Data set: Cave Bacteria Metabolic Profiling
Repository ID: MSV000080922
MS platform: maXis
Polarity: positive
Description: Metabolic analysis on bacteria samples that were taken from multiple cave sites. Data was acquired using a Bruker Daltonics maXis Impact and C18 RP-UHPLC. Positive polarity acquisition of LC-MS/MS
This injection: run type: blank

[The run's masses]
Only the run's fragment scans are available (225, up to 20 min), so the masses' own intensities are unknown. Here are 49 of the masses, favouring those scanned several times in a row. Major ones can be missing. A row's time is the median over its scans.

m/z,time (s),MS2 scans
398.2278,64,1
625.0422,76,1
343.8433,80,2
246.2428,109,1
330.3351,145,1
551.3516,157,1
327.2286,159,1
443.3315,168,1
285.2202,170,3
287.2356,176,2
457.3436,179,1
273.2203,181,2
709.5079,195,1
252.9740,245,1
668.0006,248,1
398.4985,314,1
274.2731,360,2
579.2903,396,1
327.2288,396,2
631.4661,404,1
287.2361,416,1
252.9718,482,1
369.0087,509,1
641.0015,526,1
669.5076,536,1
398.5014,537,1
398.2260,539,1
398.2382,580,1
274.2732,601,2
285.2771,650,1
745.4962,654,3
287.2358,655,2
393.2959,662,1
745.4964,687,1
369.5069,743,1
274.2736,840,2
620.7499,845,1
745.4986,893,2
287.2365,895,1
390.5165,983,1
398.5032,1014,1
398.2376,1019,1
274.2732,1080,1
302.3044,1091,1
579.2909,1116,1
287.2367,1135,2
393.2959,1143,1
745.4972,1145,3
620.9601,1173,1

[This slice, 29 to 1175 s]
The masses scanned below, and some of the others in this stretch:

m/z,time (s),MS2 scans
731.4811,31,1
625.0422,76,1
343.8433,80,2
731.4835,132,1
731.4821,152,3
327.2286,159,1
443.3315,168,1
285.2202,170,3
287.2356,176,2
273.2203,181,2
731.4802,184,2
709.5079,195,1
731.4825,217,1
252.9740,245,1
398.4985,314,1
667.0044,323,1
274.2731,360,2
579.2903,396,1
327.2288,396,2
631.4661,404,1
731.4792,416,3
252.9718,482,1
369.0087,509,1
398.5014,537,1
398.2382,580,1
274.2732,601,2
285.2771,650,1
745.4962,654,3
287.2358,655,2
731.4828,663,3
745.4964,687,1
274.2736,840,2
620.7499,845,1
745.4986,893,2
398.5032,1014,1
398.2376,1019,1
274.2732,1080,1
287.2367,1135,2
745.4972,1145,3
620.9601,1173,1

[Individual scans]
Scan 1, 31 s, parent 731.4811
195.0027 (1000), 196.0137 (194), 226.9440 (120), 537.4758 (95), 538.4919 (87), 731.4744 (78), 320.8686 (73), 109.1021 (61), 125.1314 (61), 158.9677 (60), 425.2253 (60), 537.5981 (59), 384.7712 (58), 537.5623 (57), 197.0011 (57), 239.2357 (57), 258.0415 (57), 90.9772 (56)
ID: Ion formula probably C37H73NaO10P+.

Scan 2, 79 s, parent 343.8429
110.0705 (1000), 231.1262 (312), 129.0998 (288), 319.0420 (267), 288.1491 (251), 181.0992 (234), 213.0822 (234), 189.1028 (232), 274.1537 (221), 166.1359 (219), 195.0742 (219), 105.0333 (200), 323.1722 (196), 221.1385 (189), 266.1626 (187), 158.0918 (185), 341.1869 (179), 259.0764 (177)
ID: No formula scored well. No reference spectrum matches.

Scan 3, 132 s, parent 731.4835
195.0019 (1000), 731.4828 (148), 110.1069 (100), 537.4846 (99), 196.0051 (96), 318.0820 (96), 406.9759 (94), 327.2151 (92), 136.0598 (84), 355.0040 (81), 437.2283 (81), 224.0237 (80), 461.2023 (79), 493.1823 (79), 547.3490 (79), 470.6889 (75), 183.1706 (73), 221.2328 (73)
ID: Ion formula probably C37H73NaO10P+.

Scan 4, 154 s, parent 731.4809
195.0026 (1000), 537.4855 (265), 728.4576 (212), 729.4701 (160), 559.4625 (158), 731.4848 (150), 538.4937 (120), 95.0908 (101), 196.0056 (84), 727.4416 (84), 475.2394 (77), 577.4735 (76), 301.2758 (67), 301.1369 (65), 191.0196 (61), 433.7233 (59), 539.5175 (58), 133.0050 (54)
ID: Ion formula probably C37H73NaO10P+.

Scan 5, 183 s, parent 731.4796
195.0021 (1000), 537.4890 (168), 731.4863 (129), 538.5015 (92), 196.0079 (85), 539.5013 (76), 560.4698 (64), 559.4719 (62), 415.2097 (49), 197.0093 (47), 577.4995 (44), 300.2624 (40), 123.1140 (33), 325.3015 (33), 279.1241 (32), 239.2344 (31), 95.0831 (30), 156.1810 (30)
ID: Ion C37H73NaO10P+, likely [M+Na]+ of C37H73O10P; structure open.

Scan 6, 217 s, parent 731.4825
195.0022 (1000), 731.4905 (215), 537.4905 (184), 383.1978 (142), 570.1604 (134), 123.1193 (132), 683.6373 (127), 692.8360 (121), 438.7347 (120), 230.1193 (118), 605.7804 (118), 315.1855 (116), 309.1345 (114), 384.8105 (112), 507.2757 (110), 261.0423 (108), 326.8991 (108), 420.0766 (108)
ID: Ion formula probably C37H73NaO10P+.

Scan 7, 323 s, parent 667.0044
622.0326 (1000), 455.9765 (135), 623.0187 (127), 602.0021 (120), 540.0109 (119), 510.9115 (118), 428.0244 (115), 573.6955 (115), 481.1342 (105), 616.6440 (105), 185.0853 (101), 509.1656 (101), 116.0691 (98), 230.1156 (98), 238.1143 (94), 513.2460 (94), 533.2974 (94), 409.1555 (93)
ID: Losses from the precursor: CO2 to 623.0187. Small ions: 116.0691 C5H10NO2+. No formula scored well. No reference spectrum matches.

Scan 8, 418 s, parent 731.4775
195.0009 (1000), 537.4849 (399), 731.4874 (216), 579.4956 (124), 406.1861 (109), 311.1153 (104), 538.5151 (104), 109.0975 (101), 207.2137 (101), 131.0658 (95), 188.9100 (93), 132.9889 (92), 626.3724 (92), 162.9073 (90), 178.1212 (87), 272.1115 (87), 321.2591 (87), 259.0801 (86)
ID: Ion formula probably C37H73NaO10P+.

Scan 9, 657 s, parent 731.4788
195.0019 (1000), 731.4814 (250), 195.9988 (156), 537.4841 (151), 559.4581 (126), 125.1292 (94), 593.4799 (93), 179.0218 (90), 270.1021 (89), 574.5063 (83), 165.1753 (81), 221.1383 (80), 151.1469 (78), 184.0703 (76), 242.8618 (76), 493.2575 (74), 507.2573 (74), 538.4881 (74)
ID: Ion formula probably C37H73NaO10P+.

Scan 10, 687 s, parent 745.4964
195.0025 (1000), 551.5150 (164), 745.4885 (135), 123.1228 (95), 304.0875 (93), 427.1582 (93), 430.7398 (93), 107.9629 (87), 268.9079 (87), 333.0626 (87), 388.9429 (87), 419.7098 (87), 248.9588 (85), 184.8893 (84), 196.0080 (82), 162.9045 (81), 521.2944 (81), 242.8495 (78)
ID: Ion formula probably C38H75NaO10P+.

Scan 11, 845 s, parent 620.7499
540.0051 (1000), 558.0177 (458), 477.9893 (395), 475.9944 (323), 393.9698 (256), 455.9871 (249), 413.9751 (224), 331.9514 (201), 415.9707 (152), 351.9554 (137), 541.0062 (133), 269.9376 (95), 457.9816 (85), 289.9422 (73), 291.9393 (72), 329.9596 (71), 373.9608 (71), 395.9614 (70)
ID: Likely inorganic or metal-containing ion.

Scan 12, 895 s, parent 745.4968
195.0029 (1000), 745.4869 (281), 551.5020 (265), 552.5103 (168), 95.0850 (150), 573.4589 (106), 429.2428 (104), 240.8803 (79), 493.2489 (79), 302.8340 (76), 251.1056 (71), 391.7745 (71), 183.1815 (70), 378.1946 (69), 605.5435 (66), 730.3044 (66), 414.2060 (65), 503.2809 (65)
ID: Ion C38H75NaO10P+, likely [M+Na]+ of C38H75O10P; structure open.

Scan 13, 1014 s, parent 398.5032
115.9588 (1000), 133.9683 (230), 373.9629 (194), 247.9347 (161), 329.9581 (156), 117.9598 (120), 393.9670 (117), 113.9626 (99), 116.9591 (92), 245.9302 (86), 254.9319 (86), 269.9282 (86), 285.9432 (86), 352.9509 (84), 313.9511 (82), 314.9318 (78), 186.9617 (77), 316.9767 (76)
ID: Likely inorganic or metal-containing ion.

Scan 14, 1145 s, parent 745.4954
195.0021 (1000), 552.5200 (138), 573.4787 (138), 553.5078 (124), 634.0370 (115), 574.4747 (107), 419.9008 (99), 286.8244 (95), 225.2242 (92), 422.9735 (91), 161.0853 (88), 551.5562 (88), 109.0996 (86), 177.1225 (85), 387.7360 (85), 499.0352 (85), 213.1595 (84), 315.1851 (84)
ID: Ion formula probably C38H75NaO10P+.

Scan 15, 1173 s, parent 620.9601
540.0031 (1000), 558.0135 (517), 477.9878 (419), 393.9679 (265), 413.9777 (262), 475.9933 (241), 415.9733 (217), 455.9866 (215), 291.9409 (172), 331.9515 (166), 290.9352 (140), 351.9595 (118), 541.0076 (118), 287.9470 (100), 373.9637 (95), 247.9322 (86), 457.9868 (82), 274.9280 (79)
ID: Likely inorganic or metal-containing ion.

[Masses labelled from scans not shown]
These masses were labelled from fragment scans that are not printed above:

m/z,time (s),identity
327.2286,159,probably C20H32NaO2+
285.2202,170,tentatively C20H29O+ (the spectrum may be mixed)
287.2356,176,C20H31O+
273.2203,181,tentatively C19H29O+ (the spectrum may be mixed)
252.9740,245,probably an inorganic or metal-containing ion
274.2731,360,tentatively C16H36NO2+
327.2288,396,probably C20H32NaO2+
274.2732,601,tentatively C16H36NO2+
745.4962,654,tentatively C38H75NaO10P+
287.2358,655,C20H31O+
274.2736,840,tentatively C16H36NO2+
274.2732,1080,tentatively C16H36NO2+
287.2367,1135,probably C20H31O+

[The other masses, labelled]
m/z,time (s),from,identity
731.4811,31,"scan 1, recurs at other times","tentatively C37H73NaO10P+ (perhaps background, or a peak's tail)"
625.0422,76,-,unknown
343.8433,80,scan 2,unknown
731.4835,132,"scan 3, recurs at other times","tentatively C37H73NaO10P+ (perhaps background, or a peak's tail)"
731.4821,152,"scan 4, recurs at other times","tentatively C37H73NaO10P+ (perhaps background, or a peak's tail)"
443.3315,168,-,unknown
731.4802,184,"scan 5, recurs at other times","probably C37H73O10P [M+Na]+ (perhaps background, or a peak's tail)"
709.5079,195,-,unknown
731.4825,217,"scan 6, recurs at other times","tentatively C37H73NaO10P+ (perhaps background, or a peak's tail)"
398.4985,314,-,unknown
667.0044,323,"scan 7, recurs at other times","unknown (perhaps background, or a peak's tail)"
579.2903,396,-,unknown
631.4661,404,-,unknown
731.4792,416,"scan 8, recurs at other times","tentatively C37H73NaO10P+ (perhaps background, or a peak's tail)"
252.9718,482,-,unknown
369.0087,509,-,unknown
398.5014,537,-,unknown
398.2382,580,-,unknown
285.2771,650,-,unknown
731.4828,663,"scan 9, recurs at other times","tentatively C37H73NaO10P+ (perhaps background, or a peak's tail)"
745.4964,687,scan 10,tentatively C38H75NaO10P+
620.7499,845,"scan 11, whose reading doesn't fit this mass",unknown
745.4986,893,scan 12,probably C38H75O10P [M+Na]+
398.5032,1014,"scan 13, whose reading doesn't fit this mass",unknown
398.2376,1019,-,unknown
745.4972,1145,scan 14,tentatively C38H75NaO10P+
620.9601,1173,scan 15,probably an inorganic or metal-containing ion